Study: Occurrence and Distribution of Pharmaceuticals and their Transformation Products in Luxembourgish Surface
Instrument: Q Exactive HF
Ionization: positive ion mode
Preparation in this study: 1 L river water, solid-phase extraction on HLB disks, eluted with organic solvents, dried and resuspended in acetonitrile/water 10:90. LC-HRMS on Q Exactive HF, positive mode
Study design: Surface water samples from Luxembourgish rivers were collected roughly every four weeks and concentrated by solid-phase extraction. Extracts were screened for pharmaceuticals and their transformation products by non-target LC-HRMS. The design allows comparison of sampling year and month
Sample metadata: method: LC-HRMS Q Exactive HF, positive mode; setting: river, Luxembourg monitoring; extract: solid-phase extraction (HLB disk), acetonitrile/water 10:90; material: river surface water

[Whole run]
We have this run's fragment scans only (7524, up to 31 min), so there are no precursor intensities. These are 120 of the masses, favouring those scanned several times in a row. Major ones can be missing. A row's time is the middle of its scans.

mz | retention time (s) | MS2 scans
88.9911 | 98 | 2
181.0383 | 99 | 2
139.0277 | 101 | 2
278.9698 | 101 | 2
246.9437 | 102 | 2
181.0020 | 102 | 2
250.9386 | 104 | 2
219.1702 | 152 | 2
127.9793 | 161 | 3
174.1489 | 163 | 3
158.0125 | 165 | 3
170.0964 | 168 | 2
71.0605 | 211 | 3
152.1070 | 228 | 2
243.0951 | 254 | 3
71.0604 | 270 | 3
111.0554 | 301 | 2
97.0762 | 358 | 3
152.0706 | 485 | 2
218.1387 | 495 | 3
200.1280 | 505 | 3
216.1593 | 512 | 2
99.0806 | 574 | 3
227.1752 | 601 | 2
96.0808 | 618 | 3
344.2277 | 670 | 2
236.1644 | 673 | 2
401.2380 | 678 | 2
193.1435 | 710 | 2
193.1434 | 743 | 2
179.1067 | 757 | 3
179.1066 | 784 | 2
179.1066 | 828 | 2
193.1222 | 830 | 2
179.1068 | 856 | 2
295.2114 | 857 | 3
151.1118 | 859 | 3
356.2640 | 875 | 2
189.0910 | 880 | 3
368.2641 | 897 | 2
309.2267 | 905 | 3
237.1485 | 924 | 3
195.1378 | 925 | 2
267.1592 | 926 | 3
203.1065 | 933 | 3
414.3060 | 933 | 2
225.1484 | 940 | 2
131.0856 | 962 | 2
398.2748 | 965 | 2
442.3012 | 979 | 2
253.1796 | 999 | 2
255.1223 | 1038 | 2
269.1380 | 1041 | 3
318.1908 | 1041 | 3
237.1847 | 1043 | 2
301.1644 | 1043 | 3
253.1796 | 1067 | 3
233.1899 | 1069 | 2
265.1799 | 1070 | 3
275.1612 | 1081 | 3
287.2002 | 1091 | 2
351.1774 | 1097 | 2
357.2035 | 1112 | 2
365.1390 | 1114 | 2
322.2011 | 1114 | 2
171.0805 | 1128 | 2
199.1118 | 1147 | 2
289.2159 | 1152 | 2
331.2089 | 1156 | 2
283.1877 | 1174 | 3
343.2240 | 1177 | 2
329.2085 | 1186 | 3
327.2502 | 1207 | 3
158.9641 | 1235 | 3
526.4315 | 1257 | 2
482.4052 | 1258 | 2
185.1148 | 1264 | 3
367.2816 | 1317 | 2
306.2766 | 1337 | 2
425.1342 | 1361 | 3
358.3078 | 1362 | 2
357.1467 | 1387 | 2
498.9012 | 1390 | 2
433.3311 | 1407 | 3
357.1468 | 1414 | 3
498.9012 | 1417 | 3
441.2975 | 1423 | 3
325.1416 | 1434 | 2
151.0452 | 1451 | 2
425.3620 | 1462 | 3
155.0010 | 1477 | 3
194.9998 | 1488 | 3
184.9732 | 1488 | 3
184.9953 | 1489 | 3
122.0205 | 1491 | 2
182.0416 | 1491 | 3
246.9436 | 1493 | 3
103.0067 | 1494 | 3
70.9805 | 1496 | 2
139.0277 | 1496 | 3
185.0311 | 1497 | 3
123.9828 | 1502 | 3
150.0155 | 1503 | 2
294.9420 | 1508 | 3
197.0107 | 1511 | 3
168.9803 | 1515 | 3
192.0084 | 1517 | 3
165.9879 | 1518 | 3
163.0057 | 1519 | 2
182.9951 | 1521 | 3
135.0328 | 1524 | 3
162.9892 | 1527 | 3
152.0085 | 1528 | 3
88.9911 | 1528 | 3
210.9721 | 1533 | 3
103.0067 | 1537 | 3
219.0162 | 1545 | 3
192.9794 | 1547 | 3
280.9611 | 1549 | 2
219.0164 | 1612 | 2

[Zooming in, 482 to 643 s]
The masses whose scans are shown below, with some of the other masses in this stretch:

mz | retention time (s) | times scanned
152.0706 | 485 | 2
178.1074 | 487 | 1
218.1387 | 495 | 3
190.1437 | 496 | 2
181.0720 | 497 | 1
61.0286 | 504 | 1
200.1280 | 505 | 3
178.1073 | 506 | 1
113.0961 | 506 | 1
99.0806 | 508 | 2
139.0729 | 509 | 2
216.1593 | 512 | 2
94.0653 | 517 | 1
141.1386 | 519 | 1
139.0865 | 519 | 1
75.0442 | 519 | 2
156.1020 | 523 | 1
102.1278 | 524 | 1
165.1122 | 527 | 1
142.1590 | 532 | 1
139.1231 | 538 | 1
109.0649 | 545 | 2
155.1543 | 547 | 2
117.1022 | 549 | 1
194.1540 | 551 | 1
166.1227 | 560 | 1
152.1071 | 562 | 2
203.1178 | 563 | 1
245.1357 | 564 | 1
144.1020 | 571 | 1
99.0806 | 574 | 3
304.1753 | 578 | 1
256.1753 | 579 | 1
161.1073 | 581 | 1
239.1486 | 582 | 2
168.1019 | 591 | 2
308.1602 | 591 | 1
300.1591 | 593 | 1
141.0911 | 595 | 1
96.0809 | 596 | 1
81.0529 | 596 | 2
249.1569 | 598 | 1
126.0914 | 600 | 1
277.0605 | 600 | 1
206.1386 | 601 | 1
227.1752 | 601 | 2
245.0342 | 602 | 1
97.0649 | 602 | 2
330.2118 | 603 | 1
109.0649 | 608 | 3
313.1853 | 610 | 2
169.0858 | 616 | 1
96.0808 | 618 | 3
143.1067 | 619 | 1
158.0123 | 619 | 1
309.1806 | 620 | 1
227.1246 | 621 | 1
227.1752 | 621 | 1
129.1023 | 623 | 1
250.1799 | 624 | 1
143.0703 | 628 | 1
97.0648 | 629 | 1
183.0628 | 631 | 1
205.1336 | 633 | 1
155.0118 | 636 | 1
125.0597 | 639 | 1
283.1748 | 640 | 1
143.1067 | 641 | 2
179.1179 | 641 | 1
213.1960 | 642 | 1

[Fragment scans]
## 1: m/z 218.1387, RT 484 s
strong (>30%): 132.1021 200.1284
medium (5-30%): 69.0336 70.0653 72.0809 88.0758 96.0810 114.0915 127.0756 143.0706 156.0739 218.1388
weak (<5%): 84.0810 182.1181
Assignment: The ion is C10H20NO4+. (p = 1.00).
Peaks:
69.0336 = C4H5O+ (C6H15NO3 lost)
70.0653 = C4H8N+ (C6H12O4 lost)
72.0809 = C4H10N+ (C6H10O4 lost)
88.0758 = C4H10NO+ (C6H10O3 lost)
96.0810 = C6H10N+ (C4H10O4 lost)
114.0915 = C6H12NO+ (C4H8O3 lost)
127.0756 = C7H11O2+ (C3H9NO2 lost)
132.1021 = C6H14NO2+ (C4H6O2 lost)
143.0706 = C7H11O3+ (C3H9NO lost)
200.1284 = C10H18NO3+ (H2O lost)
218.1388 = C10H20NO4+ precursor

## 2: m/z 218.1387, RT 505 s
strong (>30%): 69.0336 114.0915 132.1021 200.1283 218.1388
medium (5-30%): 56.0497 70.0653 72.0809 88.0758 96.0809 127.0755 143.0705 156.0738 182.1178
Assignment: The ion is C10H20NO4+. (p = 1.00).
Peaks:
56.0497 = C3H6N+ (C7H14O4 lost)
69.0336 = C4H5O+ (C6H15NO3 lost)
70.0653 = C4H8N+ (C6H12O4 lost)
72.0809 = C4H10N+ (C6H10O4 lost)
88.0758 = C4H10NO+ (C6H10O3 lost)
96.0809 = C6H10N+ (C4H10O4 lost)
114.0915 = C6H12NO+ (C4H8O3 lost)
127.0755 = C7H11O2+ (C3H9NO2 lost)
132.1021 = C6H14NO2+ (C4H6O2 lost)
143.0705 = C7H11O3+ (C3H9NO lost)
182.1178 = C10H16NO2+ (2 H2O lost)
200.1283 = C10H18NO3+ (H2O lost)
218.1388 = C10H20NO4+ precursor

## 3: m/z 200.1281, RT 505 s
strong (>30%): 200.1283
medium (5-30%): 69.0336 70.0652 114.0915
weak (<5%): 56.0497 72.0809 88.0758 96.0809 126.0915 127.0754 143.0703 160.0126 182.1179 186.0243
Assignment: The ion is C10H18NO3+. (p = 0.99).
Peaks:
56.0497 = C3H6N+ (C7H12O3 lost)
69.0336 = C4H5O+ (C6H13NO2 lost)
70.0652 = C4H8N+ (C6H10O3 lost)
72.0809 = C4H10N+ (C6H8O3 lost)
88.0758 = C4H10NO+ (C6H8O2 lost)
96.0809 = C6H10N+ (C4H8O3 lost)
114.0915 = C6H12NO+ (C4H6O2 lost)
126.0915 = C7H12NO+ (C3H6O2 lost)
127.0754 = C7H11O2+ (C3H7NO lost)
143.0703 = C7H11O3+ (C3H7N lost)
182.1179 = C10H16NO2+ (H2O lost)
200.1283 = C10H18NO3+ precursor

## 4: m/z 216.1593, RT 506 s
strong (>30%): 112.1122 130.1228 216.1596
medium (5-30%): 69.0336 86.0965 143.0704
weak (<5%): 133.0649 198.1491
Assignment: Likely formula C11H21NO3 ([M+H]+, ion C11H22NO3+). (p = 0.99).
Structure candidates for C11H21NO3 [M+H]+, most likely first:
[3-(butylamino)-2-hydroxypropyl] 2-methylprop-2-enoate, C=C(C)C(=O)OCC(O)CNCCCC 14%
[3-(diethylamino)-2-hydroxypropyl] 2-methylprop-2-enoate, C=C(C)C(=O)OCC(O)CN(CC)CC 4%
something else 82%
Peaks:
69.0336 = C4H5O+ (C7H17NO2 lost)
86.0965 = C5H12N+ (C6H10O3 lost)
112.1122 = C7H14N+ (C4H8O3 lost)
130.1228 = C7H16NO+ (C4H6O2 lost)
143.0704 = C7H11O3+ (C4H11N lost)
198.1491 = C11H20NO2+ (H2O lost)
216.1596 = C11H22NO3+ precursor

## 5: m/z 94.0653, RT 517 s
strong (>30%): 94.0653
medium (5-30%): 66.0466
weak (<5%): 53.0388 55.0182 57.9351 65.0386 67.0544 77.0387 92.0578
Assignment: The ion is C6H8N+. (p = 1.00).
Peaks:
53.0388 = C4H5+ (C2H3N lost)
65.0386 = C5H5+ (CH3N lost)
67.0544 = C5H7+ (HCN lost)
77.0387 = C6H5+ (NH3 lost)
94.0653 = C6H8N+ precursor

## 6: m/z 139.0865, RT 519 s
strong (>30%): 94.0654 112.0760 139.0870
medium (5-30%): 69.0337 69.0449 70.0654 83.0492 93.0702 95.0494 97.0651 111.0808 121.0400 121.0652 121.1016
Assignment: The ion is C7H11N2O+. (p = 0.90).
Peaks:
69.0337 = C4H5O+ (C3H6N2 lost)
69.0449 = C3H5N2+ (C4H6O lost)
70.0654 = C4H8N+ (C3H3NO lost)
83.0492 = C5H7O+ (C2H4N2 lost)
94.0654 = C6H8N+ (CH3NO lost)
95.0494 = C6H7O+ (CH4N2 lost)
97.0651 = C6H9O+ (CH2N2 lost)
112.0760 = C6H10NO+ (HCN lost)
139.0870 = C7H11N2O+ precursor

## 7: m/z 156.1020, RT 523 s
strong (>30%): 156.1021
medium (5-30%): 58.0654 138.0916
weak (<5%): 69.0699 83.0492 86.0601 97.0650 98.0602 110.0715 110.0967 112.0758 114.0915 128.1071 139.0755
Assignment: The ion is C8H14NO2+. (p = 0.99).
Peaks:
58.0654 = C3H8N+ (C5H6O2 lost)
69.0699 = C5H9+ (C3H5NO2 lost)
83.0492 = C5H7O+ (C3H7NO lost)
86.0601 = C4H8NO+ (C4H6O lost)
97.0650 = C6H9O+ (C2H5NO lost)
98.0602 = C5H8NO+ (C3H6O lost)
110.0967 = C7H12N+ (CH2O2 lost)
112.0758 = C6H10NO+ (C2H4O lost)
114.0915 = C6H12NO+ (C2H2O lost)
128.1071 = C7H14NO+ (CO lost)
138.0916 = C8H12NO+ (H2O lost)
139.0755 = C8H11O2+ (NH3 lost)
156.1021 = C8H14NO2+ precursor

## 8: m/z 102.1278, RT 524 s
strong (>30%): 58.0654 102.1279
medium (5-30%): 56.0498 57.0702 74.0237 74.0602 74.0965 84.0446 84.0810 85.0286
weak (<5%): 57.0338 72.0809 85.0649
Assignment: Likely formula C6H15N ([M+H]+, ion C6H16N+). (p = 0.96).
Structure candidates for C6H15N [M+H]+, most likely first:
Triethylamine, CCN(CC)CC 56%
hexylamine, CCCCCCN 4%
something else 40%
Peaks:
57.0702 = C4H9+ (C2H7N lost)
58.0654 = C3H8N+ (C3H8 lost)
74.0965 = C4H12N+ (C2H4 lost)
102.1279 = C6H16N+ precursor

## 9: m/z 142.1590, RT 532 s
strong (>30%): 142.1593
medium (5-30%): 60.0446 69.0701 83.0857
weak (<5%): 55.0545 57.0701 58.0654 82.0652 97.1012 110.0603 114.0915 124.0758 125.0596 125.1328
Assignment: The ion is C9H20N+. (p = 1.00).
Peaks:
55.0545 = C4H7+ (C5H13N lost)
57.0701 = C4H9+ (C5H11N lost)
58.0654 = C3H8N+ (C6H12 lost)
69.0701 = C5H9+ (C4H11N lost)
83.0857 = C6H11+ (C3H9N lost)
97.1012 = C7H13+ (C2H7N lost)
125.1328 = C9H17+ (NH3 lost)
142.1593 = C9H20N+ precursor

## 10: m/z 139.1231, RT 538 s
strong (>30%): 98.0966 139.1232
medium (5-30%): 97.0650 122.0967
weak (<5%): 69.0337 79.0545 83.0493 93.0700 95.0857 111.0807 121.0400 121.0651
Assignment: The ion is C8H15N2+. (p = 1.00).
Peaks:
93.0700 = C7H9+ (CH6N2 lost)
98.0966 = C6H12N+ (C2H3N lost)
122.0967 = C8H12N+ (NH3 lost)
139.1232 = C8H15N2+ precursor

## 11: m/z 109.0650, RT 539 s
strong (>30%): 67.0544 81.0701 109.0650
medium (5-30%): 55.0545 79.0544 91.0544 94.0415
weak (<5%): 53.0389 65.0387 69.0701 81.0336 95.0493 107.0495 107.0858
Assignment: The ion is C7H9O+. (p = 1.00).
Peaks:
53.0389 = C4H5+ (C3H4O lost)
55.0545 = C4H7+ (C3H2O lost)
65.0387 = C5H5+ (C2H4O lost)
67.0544 = C5H7+ (C2H2O lost)
79.0544 = C6H7+ (CH2O lost)
81.0336 = C5H5O+ (C2H4 lost)
81.0701 = C6H9+ (CO lost)
91.0544 = C7H7+ (H2O lost)
94.0415 = C6H6O+•
95.0493 = C6H7O+ (CH2 lost)
109.0650 = C7H9O+ precursor

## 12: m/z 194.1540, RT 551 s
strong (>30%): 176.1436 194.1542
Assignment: Likely formula C12H19NO ([M+H]+, ion C12H20NO+). (p = 0.99).
Structure candidates for C12H19NO [M+H]+, most likely first:
Etafedrine, CCN(C)C(C)C(O)c1ccccc1 29%
2-(methylamino)-1-(4-propan-2-ylphenyl)ethanol, CNCC(O)c1ccc(C(C)C)cc1 6%
2-(butylamino)-1-phenylethanol, CCCCNCC(O)c1ccccc1 3%
something else 62%
Peaks:
176.1436 = C12H18N+ (H2O lost)
194.1542 = C12H20NO+ precursor

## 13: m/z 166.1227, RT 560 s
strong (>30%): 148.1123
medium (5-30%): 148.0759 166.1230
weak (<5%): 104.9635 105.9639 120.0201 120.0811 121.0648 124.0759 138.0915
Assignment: The ion is C10H16NO+. (p = 1.00).
Peaks:
120.0811 = C8H10N+ (C2H6O lost)
124.0759 = C7H10NO+ (C3H6 lost)
138.0915 = C8H12NO+ (C2H4 lost)
148.1123 = C10H14N+ (H2O lost)
166.1230 = C10H16NO+ precursor

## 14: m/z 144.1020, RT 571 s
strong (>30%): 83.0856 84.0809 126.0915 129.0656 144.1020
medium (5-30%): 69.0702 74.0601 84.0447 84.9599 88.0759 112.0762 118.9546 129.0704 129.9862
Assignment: The ion is C7H14NO2+. (p = 1.00).
Peaks:
69.0702 = C5H9+ (C2H5NO2 lost)
74.0601 = C3H8NO+ (C4H6O lost)
83.0856 = C6H11+ (CH3NO2 lost)
84.0447 = C4H6NO+ (C3H8O lost)
84.0809 = C5H10N+ (C2H4O2 lost)
88.0759 = C4H10NO+ (C3H4O lost)
112.0762 = C6H10NO+ (CH4O lost)
126.0915 = C7H12NO+ (H2O lost)
144.1020 = C7H14NO2+ precursor

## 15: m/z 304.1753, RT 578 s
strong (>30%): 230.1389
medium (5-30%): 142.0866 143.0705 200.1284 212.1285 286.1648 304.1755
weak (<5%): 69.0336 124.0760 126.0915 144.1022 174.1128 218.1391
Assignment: Likely formula C14H25NO6 ([M+H]+, ion C14H26NO6+). (p = 0.98). Likely class: Carboxylic acids and derivatives.
Peaks:
142.0866 = C7H12NO2+ (C7H14O4 lost)
143.0705 = C7H11O3+ (C7H15NO3 lost)
200.1284 = C10H18NO3+ (C4H8O3 lost)
212.1285 = C11H18NO3+ (C3H8O3 lost)
218.1391 = C10H20NO4+ (C4H6O2 lost)
230.1389 = C11H20NO4+ (C3H6O2 lost)
286.1648 = C14H24NO5+ (H2O lost)
304.1755 = C14H26NO6+ precursor

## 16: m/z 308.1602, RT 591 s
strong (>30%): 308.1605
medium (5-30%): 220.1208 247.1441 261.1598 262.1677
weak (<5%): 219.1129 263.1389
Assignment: C15H22N3O4+ fits the precursor's mass; [M+H]+ of C15H21N3O4. Structure not assigned.
Peaks:
219.1129 = C12H15N2O2+ (C3H7NO2 lost)
220.1208 = C12H16N2O2+•
247.1441 = C14H19N2O2+ (CH3NO2 lost)
308.1605 = C15H22N3O4+ precursor

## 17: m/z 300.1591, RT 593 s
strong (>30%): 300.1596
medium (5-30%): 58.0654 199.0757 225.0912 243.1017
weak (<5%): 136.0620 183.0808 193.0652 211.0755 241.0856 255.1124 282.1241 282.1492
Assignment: Likely formula C18H21NO3 ([M+H]+, ion C18H22NO3+). (p = 1.00).
Structure candidates for C18H21NO3 [M+H]+, most likely first:
Codeine, COc1ccc2c3c1OC1C(O)C=CC4C(C2)N(C)CCC341 27%
COC1=CCC2C3Cc4ccc(O)c5c4C2(CCN3C)C1O5 13%
COc1ccc2c3c1OC1C(O)C=CC4C(C)N(C)C2CC341 12%
COc1cc2c(c3c1O3)CC1C3C=CC(O)CC23CCN1C 9%
Pseudocodeine, COc1ccc2c3c1OC1C=CC(O)C4C(C2)N(C)CCC314 8%
something else 31%
Peaks:
58.0654 = C3H8N+
183.0808 = C13H11O+ (C5H11NO2 lost)
199.0757 = C13H11O2+ (C5H11NO lost)
211.0755 = C14H11O2+ (C4H11NO lost)
225.0912 = C15H13O2+ (C3H9NO lost)
241.0856 = C15H13O3+ (C3H9N lost)
243.1017 = C15H15O3+ (C3H7N lost)
282.1492 = C18H20NO2+ (H2O lost)
300.1596 = C18H22NO3+ precursor

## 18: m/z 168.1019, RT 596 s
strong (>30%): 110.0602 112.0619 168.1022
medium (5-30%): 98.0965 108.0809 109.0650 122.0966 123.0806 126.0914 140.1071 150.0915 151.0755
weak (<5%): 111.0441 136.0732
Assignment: The ion is C9H14NO2+. (p = 0.98).
Peaks:
98.0965 = C6H12N+ (C3H2O2 lost)
108.0809 = C7H10N+ (C2H4O2 lost)
109.0650 = C7H9O+ (C2H5NO lost)
110.0602 = C6H8NO+ (C3H6O lost)
111.0441 = C6H7O2+ (C3H7N lost)
122.0966 = C8H12N+ (CH2O2 lost)
123.0806 = C8H11O+ (CH3NO lost)
126.0914 = C7H12NO+ (C2H2O lost)
140.1071 = C8H14NO+ (CO lost)
150.0915 = C9H12NO+ (H2O lost)
151.0755 = C9H11O2+ (NH3 lost)
168.1022 = C9H14NO2+ precursor

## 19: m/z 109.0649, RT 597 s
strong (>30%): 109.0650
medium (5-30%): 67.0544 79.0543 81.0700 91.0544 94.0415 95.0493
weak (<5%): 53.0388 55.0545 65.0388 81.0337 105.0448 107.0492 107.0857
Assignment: The ion is C7H9O+. (p = 1.00).
Peaks:
53.0388 = C4H5+ (C3H4O lost)
55.0545 = C4H7+ (C3H2O lost)
65.0388 = C5H5+ (C2H4O lost)
67.0544 = C5H7+ (C2H2O lost)
79.0543 = C6H7+ (CH2O lost)
81.0337 = C5H5O+ (C2H4 lost)
81.0700 = C6H9+ (CO lost)
91.0544 = C7H7+ (H2O lost)
94.0415 = C6H6O+•
95.0493 = C6H7O+ (CH2 lost)
109.0650 = C7H9O+ precursor

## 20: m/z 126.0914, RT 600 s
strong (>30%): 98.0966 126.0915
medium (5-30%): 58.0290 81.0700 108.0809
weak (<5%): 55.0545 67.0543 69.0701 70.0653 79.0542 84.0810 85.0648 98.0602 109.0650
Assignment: The ion is C7H12NO+. (p = 1.00).
Peaks:
55.0545 = C4H7+ (C3H5NO lost)
58.0290 = C2H4NO+ (C5H8 lost)
67.0543 = C5H7+ (C2H5NO lost)
69.0701 = C5H9+ (C2H3NO lost)
70.0653 = C4H8N+ (C3H4O lost)
79.0542 = C6H7+ (CH5NO lost)
81.0700 = C6H9+ (CH3NO lost)
84.0810 = C5H10N+ (C2H2O lost)
85.0648 = C5H9O+ (C2H3N lost)
98.0602 = C5H8NO+ (C2H4 lost)
98.0966 = C6H12N+ (CO lost)
108.0809 = C7H10N+ (H2O lost)
109.0650 = C7H9O+ (NH3 lost)
126.0915 = C7H12NO+ precursor

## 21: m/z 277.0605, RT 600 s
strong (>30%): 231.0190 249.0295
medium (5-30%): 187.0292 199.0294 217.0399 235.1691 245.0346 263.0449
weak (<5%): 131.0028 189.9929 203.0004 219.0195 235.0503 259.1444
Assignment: Likely iron adduct ion: FeC9H19NO5+. (p = 0.82)

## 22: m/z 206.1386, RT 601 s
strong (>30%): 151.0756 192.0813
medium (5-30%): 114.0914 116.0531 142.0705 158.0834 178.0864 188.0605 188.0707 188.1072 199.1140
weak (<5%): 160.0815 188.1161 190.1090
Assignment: Tentative composition C9H20NO4+.

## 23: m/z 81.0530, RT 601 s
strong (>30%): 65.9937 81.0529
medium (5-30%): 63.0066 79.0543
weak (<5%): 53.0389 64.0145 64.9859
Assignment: Tentative composition C5H6N+. The selected precursor is its M+1 isotope peak.

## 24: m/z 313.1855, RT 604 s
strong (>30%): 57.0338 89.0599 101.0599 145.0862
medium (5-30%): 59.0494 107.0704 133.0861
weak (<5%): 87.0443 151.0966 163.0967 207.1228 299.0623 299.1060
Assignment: Likely formula C13H28O8 ([M+H]+, ion C13H29O8+). (p = 1.00).
Structure candidates for C13H28O8 [M+H]+, most likely first:
OCCOCCOCCOCC(O)COCCOCCO (in silico) 13%
OCCOCCOCCOCC(CO)OCCOCCO 8%
OCCOCCOCC(COCCO)OCCOCCO 4%
pentaerythritol ethoxylate (3/4 EO/OH), OCCOCC(COCCO)(COCCO)COCCO 3%
something else 72%
Peaks:
57.0338 = C3H5O+
59.0494 = C3H7O+
87.0443 = C4H7O2+
89.0599 = C4H9O2+
101.0599 = C5H9O2+
107.0704 = C4H11O3+
133.0861 = C6H13O3+ (C7H16O5 lost)
145.0862 = C7H13O3+
163.0967 = C7H15O4+ (C6H14O4 lost)

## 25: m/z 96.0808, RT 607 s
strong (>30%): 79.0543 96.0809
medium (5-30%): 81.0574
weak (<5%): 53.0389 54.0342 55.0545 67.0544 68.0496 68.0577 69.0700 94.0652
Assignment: The ion is C6H10N+. (p = 1.00).
Peaks:
55.0545 = C4H7+ (C2H3N lost)
68.0496 = C4H6N+ (C2H4 lost)
69.0700 = C5H9+ (HCN lost)
79.0543 = C6H7+ (NH3 lost)
96.0809 = C6H10N+ precursor

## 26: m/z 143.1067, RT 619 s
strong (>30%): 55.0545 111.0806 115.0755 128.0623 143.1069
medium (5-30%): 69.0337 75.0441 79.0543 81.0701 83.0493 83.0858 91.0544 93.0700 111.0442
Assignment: The ion is C8H15O2+. (p = 1.00).
Peaks:
55.0545 = C4H7+ (C4H8O2 lost)
69.0337 = C4H5O+ (C4H10O lost)
75.0441 = C3H7O2+ (C5H8 lost)
79.0543 = C6H7+
81.0701 = C6H9+ (C2H6O2 lost)
83.0493 = C5H7O+ (C3H8O lost)
83.0858 = C6H11+ (C2H4O2 lost)
91.0544 = C7H7+
93.0700 = C7H9+
111.0806 = C7H11O+ (CH4O lost)
115.0755 = C6H11O2+ (C2H4 lost)
143.1069 = C8H15O2+ precursor

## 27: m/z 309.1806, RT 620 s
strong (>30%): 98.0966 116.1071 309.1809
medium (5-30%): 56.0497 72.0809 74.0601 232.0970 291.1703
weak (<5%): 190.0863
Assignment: [M+H]+, C16H24N2O4, CC(=O)Nc1ccc(OCC(O)CNC(C)C)c(C(C)=O)c1, Diacetolol [level 2].
Peaks:
56.0497 = C3H6N+
72.0809 = C4H10N+ (piece *CNC(C)C)
74.0601 = C3H8NO+
98.0966 = C6H12N+
116.1071 = C6H14NO+ (piece *CC(O)CNC(C)C)
190.0863 = C11H12NO2+ (C5H13NO2 lost)
232.0970 = C13H14NO3+
291.1703 = C16H23N2O3+ (H2O lost)
309.1809 = C16H25N2O4+ precursor

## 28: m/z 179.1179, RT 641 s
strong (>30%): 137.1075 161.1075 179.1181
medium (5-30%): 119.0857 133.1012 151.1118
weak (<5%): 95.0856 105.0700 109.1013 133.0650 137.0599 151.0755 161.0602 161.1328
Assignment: The ion is C10H15N2O+. (p = 1.00).
Peaks:
105.0700 = C8H9+ (C2H6N2O lost)
109.1013 = C8H13+ (C2H2N2O lost)
119.0857 = C9H11+ (CH4N2O lost)
137.1075 = C8H13N2+ (C2H2O lost)
161.1075 = C10H13N2+ (H2O lost)
179.1181 = C10H15N2O+ precursor

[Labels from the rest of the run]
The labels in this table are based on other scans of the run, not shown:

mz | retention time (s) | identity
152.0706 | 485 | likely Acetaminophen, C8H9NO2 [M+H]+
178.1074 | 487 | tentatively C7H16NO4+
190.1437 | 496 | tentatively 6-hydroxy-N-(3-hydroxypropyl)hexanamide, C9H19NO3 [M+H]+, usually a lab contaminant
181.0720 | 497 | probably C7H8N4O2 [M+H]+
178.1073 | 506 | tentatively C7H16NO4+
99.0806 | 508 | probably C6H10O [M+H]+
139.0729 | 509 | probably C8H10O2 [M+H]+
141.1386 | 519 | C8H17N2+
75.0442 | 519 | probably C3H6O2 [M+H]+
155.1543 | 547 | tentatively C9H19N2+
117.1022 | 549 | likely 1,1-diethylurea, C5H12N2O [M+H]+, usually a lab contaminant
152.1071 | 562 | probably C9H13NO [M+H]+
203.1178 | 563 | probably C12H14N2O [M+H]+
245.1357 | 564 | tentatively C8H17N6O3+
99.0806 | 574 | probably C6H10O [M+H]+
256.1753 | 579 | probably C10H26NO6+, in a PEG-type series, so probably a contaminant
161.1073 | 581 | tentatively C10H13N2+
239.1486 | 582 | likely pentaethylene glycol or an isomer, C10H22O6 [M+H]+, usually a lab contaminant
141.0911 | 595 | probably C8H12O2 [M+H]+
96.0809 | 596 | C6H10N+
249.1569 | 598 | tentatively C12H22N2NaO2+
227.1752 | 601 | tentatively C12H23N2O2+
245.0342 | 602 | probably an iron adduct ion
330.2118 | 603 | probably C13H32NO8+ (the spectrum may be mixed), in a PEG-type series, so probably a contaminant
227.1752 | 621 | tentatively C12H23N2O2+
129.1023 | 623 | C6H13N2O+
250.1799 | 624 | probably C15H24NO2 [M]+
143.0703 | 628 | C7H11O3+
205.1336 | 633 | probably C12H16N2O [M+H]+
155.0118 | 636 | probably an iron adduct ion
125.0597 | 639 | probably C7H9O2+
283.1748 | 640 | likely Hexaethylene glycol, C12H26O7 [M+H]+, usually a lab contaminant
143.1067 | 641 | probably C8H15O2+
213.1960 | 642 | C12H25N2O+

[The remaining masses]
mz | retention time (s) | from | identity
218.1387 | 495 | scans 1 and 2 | C10H20NO4+
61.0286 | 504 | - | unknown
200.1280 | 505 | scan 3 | C10H18NO3+
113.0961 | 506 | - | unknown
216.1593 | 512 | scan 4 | probably C11H21NO3 [M+H]+
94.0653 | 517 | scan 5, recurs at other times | C6H8N+ (perhaps background, or a peak's tail)
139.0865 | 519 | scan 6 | C7H11N2O+
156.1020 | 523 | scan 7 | C8H14NO2+
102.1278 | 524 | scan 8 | probably C6H15N [M+H]+
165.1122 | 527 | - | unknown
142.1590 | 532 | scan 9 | C9H20N+
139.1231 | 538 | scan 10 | C8H15N2+
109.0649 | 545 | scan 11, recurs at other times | C7H9O+ (perhaps background, or a peak's tail)
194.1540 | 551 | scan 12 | probably C12H19NO [M+H]+
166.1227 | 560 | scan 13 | C10H16NO+
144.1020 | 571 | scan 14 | C7H14NO2+
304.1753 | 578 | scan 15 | probably C14H25NO6 [M+H]+
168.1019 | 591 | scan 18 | C9H14NO2+
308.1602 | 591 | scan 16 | probably C15H21N3O4 [M+H]+
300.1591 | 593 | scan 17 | probably C18H21NO3 [M+H]+
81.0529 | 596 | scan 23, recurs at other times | perhaps an isotope peak of C5H6N+ (perhaps background, or a peak's tail)
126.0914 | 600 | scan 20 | C7H12NO+
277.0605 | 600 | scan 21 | probably an iron adduct ion
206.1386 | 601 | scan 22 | tentatively C9H20NO4+
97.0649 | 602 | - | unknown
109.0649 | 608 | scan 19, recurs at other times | C7H9O+ (perhaps background, or a peak's tail)
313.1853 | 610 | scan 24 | probably C13H28O8 [M+H]+
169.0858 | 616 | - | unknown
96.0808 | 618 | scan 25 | C6H10N+
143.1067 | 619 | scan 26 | C8H15O2+
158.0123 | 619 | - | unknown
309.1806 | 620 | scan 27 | putatively Diacetolol, C16H24N2O4 [M+H]+
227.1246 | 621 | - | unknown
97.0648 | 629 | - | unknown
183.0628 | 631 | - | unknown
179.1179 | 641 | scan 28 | C10H15N2O+